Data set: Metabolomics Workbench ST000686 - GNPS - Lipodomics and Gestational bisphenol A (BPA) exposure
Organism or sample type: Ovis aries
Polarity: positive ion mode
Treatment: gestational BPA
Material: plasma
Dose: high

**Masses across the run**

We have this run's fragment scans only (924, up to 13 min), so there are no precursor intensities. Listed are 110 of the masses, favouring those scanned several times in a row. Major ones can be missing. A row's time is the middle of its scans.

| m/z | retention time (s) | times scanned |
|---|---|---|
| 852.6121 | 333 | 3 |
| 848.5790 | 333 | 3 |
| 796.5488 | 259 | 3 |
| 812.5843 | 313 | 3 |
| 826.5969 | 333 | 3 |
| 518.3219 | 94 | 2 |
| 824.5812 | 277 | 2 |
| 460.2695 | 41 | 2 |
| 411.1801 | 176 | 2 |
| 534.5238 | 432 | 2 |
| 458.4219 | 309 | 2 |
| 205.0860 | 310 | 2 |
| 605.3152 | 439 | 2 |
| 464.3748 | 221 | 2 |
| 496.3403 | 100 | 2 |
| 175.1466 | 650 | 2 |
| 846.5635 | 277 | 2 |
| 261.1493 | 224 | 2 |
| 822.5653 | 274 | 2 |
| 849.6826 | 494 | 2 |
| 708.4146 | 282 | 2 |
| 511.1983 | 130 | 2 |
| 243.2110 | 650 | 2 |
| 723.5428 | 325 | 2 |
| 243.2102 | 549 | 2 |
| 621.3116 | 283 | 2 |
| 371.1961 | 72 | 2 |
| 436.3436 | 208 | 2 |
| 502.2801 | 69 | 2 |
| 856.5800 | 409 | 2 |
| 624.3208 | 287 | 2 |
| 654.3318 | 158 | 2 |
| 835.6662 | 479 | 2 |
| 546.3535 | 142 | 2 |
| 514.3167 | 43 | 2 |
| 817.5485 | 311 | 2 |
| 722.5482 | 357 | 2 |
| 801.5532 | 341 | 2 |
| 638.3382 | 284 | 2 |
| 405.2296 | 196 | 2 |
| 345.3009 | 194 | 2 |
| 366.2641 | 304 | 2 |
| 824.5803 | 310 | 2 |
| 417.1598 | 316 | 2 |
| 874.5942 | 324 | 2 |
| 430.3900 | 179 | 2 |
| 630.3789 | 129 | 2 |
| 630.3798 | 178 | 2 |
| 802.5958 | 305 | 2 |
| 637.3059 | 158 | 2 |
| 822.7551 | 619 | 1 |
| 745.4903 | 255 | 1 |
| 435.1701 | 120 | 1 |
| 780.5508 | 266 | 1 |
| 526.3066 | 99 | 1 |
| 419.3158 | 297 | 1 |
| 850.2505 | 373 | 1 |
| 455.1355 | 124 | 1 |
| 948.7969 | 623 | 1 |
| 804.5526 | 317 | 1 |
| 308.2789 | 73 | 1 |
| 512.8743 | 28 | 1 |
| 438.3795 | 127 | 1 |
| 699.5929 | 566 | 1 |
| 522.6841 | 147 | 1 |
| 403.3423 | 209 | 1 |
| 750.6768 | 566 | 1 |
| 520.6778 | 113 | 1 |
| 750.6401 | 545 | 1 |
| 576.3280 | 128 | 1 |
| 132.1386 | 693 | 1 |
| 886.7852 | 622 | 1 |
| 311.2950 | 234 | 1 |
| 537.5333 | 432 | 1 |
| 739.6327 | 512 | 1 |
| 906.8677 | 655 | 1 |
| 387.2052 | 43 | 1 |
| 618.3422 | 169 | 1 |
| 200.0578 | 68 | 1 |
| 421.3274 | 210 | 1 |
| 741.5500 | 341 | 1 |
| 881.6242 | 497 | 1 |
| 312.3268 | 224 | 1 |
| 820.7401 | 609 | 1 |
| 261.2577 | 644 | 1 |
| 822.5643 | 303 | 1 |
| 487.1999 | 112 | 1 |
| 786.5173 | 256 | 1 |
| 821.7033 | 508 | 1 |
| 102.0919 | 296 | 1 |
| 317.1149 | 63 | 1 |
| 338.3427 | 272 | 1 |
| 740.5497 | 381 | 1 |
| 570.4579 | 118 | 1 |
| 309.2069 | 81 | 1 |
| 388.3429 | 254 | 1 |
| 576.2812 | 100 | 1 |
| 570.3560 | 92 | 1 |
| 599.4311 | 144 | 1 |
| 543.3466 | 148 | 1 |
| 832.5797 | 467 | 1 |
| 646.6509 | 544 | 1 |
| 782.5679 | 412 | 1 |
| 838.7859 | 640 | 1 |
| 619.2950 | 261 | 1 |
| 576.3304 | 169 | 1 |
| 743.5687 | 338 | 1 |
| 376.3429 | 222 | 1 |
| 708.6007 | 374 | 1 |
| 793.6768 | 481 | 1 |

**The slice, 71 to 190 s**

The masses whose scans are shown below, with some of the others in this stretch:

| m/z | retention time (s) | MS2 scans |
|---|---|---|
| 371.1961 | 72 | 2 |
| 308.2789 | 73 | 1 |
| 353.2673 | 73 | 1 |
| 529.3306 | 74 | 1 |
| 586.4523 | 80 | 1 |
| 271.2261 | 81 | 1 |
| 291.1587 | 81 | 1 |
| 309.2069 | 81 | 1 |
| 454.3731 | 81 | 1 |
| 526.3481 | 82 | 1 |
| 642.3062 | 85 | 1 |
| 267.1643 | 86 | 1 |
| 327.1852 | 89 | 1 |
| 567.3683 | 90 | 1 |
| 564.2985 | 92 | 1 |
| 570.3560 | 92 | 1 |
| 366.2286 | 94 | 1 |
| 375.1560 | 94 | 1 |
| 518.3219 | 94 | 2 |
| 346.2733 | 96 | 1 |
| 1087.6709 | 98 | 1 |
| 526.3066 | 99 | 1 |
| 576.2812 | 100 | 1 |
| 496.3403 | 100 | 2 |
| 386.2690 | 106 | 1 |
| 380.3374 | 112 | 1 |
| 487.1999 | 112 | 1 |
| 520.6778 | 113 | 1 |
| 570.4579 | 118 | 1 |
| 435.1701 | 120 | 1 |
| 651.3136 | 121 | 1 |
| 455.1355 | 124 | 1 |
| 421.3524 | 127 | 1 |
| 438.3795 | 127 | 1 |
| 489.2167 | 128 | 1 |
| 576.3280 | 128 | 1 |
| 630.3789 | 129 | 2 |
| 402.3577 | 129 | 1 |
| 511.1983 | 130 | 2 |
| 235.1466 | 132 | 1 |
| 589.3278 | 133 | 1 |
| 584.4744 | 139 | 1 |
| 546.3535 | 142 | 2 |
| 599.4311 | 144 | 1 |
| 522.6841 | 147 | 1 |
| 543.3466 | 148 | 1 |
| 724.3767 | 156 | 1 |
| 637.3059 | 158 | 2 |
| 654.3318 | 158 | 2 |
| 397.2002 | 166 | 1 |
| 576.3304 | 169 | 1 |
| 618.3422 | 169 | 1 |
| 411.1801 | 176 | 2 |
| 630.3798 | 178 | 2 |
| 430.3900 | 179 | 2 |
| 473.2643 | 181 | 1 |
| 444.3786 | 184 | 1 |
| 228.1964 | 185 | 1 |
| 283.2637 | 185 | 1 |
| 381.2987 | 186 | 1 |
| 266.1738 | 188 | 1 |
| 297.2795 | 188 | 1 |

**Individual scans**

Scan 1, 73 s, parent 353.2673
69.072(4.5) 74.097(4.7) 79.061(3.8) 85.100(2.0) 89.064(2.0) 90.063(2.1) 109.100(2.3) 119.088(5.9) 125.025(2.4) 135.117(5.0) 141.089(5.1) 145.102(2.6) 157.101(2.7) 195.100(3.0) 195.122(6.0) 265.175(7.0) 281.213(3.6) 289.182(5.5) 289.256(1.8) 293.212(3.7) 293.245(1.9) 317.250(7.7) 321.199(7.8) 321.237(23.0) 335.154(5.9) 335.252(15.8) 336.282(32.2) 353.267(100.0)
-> Tentative composition C21H37O4+. A better scan would help confirm this.

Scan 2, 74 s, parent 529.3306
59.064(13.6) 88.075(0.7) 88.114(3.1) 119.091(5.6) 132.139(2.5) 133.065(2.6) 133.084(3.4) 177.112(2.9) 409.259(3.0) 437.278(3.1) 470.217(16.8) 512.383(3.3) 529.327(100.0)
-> By mass alone: 132.139 C7H18NO+, 88.114 C5H14N+.

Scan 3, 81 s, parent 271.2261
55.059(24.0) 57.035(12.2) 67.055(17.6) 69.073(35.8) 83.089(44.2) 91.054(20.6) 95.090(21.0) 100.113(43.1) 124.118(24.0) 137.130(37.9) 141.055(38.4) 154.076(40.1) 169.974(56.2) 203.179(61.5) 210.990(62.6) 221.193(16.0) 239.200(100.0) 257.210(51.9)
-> Tentative composition C16H31O3+. This ion alone may not settle the call.

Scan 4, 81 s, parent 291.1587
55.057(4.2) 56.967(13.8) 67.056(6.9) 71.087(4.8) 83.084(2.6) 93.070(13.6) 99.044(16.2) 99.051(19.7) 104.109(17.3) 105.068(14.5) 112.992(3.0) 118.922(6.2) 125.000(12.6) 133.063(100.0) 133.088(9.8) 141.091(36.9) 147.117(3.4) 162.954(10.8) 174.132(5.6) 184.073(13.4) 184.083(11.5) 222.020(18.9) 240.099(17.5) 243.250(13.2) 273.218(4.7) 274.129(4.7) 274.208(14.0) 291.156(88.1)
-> Tentative composition C17H23O4+. A better scan would help confirm this.

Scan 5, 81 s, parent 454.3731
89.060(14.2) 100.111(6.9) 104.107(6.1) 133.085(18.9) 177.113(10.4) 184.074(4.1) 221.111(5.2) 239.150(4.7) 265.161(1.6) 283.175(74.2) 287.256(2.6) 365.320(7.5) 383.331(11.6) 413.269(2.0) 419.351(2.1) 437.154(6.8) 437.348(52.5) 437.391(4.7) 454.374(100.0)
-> Ion C23H52NO7+, likely [M+NH4]+ of C23H48O7; structure open. Class: Organooxygen compounds.
Structure candidates for C23H48O7 [M+NH4]+, most likely first: CCCCCCCCCCCOCCOCCOCCOCCOCCOCCO: 39%; CCCCCCCCCC(C)OCCOCCOCCOCCOCCOCCO (in silico): 3%; not listed: 58%
Peak assignments: 454.374 C23H52NO7+ precursor; 437.348 C23H49O7+ (loss of NH3); 283.175 C12H27O7+ (loss of C11H25N); 239.150 C10H23O6+; 177.113 C8H17O4+; 133.085 C6H13O3+; 89.060 C4H9O2+

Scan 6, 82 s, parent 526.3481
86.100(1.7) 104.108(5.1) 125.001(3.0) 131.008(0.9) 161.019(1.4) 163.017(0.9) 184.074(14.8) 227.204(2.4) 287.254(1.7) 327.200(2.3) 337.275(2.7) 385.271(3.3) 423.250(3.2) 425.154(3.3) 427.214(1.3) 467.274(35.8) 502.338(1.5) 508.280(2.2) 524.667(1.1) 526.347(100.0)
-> Neutral losses: C3H9N to 467.274. By mass alone: 104.108 C5H14NO+.

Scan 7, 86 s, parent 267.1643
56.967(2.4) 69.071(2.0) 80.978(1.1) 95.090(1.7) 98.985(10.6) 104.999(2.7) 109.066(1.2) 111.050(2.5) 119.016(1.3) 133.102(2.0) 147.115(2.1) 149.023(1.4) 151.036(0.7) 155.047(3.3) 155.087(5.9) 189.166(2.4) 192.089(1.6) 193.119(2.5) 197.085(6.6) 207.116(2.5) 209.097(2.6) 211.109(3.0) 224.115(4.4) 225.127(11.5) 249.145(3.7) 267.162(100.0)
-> By mass alone: 69.071 C5H9+.

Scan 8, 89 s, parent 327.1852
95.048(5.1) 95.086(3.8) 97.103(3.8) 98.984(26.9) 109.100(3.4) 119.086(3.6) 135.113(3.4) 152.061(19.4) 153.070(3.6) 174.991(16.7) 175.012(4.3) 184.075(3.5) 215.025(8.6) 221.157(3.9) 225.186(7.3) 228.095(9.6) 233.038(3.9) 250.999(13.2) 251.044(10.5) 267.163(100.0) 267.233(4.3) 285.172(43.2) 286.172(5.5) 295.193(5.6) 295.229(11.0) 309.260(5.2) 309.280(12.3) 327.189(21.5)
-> Neutral losses: C2H2O to 285.172, C2H4O2 to 267.163.

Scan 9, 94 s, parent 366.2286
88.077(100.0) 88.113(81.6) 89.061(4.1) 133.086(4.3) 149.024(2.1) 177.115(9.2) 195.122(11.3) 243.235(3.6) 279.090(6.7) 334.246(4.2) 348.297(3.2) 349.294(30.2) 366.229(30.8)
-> By mass alone: 88.113 C5H14N+, 88.077 C4H10NO+.

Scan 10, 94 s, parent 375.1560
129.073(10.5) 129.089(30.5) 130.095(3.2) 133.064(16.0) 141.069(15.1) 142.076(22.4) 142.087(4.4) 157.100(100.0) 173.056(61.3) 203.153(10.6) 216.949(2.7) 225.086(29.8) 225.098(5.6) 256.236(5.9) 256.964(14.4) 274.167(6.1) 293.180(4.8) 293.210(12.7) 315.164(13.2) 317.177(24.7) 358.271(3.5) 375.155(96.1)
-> Ion C22H24NaO4+, likely [M+Na]+ of C22H24O4; structure open. A better scan would help confirm this.
Peak assignments: 375.155 C22H24NaO4+ precursor; 173.056 C9H10NaO2+

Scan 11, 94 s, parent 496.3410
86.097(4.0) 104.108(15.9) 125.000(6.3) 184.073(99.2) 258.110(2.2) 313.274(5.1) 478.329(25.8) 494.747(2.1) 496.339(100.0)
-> Level 3: LPC 16:0 | C24H50NO7P | [M+H]+.
Peak assignments: 496.339 C24H51NO7P+ precursor; 478.329 C24H49NO6P+ (loss of H2O); 313.274 C19H37O3+ (loss of C5H14NO4P); 184.073 C5H15NO4P+; 125.000 C2H6O4P+; 104.108 C5H14NO+

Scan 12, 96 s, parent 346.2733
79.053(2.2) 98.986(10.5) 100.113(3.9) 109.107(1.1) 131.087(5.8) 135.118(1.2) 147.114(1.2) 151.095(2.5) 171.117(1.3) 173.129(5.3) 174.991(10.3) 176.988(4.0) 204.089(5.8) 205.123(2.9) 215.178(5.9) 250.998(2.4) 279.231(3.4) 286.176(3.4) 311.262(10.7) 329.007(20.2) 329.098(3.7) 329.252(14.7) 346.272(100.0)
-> Tentative composition C22H36NO2+. A better scan would help confirm this.

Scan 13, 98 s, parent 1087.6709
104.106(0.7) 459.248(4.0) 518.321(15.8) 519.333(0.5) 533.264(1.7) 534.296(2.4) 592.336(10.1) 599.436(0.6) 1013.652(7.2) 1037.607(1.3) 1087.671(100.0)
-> Tentative composition C56H101N2O14P2+. This ion alone may not settle the call.

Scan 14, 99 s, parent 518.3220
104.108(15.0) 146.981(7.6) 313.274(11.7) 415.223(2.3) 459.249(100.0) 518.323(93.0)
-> [M+Na]+ of LPC 16:0, C24H50NO7P; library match, given at the level the spectrum supports. Branching and the place of the chain on the backbone are not determined.
Peak assignments: 518.323 C24H50NNaO7P+ precursor; 459.249 C21H41NaO7P+ (loss of C3H9N); 313.274 C19H37O3+; 146.981 C2H5NaO4P+; 104.108 C5H14NO+

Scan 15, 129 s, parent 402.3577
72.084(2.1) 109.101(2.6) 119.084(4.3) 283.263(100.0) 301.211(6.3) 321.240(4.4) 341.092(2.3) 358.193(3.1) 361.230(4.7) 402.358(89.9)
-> Candidate ion formulas, none certain: C23H48NO4+, score 0.60. Under C23H48NO4+: fragment formulas: 283.263 C18H35O2+, 119.084 C9H11+.

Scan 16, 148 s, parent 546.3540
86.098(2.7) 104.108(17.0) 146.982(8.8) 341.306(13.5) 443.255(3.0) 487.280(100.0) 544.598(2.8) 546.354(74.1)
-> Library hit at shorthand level: LPC 18:0 | C26H54NO7P | [M+Na]+. The spectrum gives chain length, not branching or attachment site.
Peak assignments: 546.354 C26H54NNaO7P+ precursor; 487.280 C23H45NaO7P+ (loss of C3H9N); 443.255 C21H41NaO6P+ (loss of C5H13NO); 341.306 C21H41O3+; 146.982 C2H5NaO4P+; 104.108 C5H14NO+

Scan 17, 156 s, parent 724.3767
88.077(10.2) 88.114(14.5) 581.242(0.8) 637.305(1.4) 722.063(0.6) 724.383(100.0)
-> By mass alone: 88.114 C5H14N+, 88.077 C4H10NO+.

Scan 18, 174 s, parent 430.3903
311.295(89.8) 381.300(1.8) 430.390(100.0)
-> Candidate ion formulas, none certain: C25H52NO4+, score 0.37.

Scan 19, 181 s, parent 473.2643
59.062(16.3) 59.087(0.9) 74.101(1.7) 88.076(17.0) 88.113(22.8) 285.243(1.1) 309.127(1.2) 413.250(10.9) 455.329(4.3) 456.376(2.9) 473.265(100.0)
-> By mass alone: 88.113 C5H14N+, 88.076 C4H10NO+.

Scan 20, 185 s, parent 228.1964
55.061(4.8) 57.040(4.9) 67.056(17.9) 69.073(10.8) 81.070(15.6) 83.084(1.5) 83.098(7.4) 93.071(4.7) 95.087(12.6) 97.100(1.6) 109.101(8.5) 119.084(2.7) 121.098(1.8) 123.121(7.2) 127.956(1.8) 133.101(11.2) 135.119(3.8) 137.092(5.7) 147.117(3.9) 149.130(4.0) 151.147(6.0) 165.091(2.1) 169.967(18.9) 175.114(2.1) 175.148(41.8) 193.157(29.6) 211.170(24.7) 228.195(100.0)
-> Composition C13H26NO2+; not identified further.
Peak assignments: 228.195 C13H26NO2+ precursor; 211.170 C13H23O2+ (loss of NH3); 193.157 C13H21O+ (loss of H2O + NH3); 175.148 C13H19+ (loss of 2 H2O + NH3); 151.147 C11H19+ (loss of C2H7NO2); 147.117 C11H15+; 133.101 C10H13+; 119.084 C9H11+; 109.101 C8H13+ (loss of C5H13NO2); 95.087 C7H11+ (loss of C6H15NO2); 93.071 C7H9+; 81.070 C6H9+ (loss of C7H17NO2)

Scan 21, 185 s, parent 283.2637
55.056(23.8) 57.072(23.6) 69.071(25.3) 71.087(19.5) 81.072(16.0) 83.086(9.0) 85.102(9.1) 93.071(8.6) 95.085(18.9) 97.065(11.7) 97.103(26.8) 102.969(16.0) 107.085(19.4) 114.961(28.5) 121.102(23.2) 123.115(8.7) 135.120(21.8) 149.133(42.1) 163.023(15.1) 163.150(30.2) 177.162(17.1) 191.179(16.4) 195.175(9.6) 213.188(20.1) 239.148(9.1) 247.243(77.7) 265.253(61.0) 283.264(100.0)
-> Composition C18H35O2+; not identified further.
Peak assignments: 283.264 C18H35O2+ precursor; 265.253 C18H33O+ (loss of H2O); 247.243 C18H31+ (loss of 2 H2O); 195.175 C13H23O+ (loss of C5H12O); 149.133 C11H17+; 121.102 C9H13+; 107.085 C8H11+; 97.103 C7H13+ (loss of C11H22O2); 97.065 C6H9O+ (loss of C12H26O); 95.085 C7H11+ (loss of C11H24O2); 93.071 C7H9+; 85.102 C6H13+ (loss of C12H22O2); 83.086 C6H11+; 71.087 C5H11+; 69.071 C5H9+; 55.056 C4H7+

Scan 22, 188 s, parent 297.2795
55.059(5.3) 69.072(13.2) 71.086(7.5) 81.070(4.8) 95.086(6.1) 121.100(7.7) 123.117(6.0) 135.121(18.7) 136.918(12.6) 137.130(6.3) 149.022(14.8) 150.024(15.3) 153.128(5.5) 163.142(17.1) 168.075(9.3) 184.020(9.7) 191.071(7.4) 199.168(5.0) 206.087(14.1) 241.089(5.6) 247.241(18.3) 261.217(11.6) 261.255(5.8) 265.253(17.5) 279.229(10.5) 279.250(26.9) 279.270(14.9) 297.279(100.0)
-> Tentative composition C19H37O2+.

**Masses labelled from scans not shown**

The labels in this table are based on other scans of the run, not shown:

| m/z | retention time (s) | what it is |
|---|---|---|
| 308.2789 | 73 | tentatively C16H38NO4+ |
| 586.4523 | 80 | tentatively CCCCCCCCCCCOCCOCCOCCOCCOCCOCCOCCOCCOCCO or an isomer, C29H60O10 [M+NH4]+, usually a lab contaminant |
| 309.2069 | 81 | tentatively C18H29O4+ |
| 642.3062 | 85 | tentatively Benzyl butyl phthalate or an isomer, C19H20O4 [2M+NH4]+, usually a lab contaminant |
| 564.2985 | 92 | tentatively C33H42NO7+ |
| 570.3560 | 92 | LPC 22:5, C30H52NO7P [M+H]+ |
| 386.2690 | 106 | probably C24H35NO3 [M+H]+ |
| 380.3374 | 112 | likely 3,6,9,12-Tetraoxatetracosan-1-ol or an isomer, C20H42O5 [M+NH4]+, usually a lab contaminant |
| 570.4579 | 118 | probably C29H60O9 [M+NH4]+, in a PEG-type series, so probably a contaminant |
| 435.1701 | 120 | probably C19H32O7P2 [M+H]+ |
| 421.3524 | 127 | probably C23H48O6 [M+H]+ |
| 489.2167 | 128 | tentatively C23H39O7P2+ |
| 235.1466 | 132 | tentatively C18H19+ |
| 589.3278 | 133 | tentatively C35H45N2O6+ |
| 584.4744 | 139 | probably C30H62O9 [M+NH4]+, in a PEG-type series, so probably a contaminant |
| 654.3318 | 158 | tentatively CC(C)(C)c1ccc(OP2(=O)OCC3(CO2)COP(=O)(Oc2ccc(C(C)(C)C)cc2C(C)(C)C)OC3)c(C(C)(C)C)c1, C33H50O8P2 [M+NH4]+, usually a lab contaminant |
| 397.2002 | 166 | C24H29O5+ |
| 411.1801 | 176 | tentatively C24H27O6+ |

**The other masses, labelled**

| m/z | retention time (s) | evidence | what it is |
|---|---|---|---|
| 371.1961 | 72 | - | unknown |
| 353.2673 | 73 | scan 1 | tentatively C21H37O4+ |
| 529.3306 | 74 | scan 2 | unknown |
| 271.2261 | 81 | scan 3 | tentatively C16H31O3+ |
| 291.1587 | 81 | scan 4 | tentatively C17H23O4+ |
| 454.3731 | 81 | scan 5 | probably C23H48O7 [M+NH4]+ |
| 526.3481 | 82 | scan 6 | unknown |
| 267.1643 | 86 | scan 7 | unknown |
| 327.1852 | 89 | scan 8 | unknown |
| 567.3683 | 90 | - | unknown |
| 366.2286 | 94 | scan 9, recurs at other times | unknown (perhaps background, or a peak's tail) |
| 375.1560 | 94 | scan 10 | probably C22H24O4 [M+Na]+ |
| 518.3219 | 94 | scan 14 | putatively LPC 16:0, C24H50NO7P [M+Na]+ |
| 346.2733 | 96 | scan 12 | tentatively C22H36NO2+ |
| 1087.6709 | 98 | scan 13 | tentatively C56H101N2O14P2+ |
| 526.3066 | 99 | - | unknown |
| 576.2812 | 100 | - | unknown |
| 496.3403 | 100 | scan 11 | LPC 16:0, C24H50NO7P [M+H]+ |
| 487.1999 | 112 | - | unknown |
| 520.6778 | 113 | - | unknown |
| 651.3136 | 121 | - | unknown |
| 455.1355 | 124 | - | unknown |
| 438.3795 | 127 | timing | probably [M+NH4]+ of the molecule that gives 421.3524 (C23H48O6) |
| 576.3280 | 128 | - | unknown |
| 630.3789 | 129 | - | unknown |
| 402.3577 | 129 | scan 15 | unknown |
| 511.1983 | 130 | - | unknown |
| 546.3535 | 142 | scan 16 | putatively LPC 18:0, C26H54NO7P [M+Na]+ |
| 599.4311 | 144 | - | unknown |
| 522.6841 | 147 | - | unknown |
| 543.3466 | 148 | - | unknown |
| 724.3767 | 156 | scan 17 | unknown |
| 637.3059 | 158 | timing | probably [M+H]+ of the molecule that gives 654.3318 (C33H50O8P2), usually a lab contaminant |
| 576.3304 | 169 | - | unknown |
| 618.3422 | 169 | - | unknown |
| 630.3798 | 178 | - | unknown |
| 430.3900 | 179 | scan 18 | unknown |
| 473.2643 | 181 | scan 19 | unknown |
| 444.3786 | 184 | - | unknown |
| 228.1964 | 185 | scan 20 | C13H26NO2+ |
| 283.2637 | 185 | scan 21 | C18H35O2+ |
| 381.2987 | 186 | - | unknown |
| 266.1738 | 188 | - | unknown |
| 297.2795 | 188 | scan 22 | tentatively C19H37O2+ |

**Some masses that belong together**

- At 127 s, 2 masses probably come from one molecule, C23H48O6: 421.3524 [M+H]+ and 438.3795 [M+NH4]+.
- At 158 s, 2 masses probably come from one molecule, tentatively CC(C)(C)c1ccc(OP2(=O)OCC3(CO2)COP(=O)(Oc2ccc(C(C)(C)C)cc2C(C)(C)C)OC3)c(C(C)(C)C)c1 (C33H50O8P2), usually a lab contaminant: 654.3318 [M+NH4]+ and 637.3059 [M+H]+.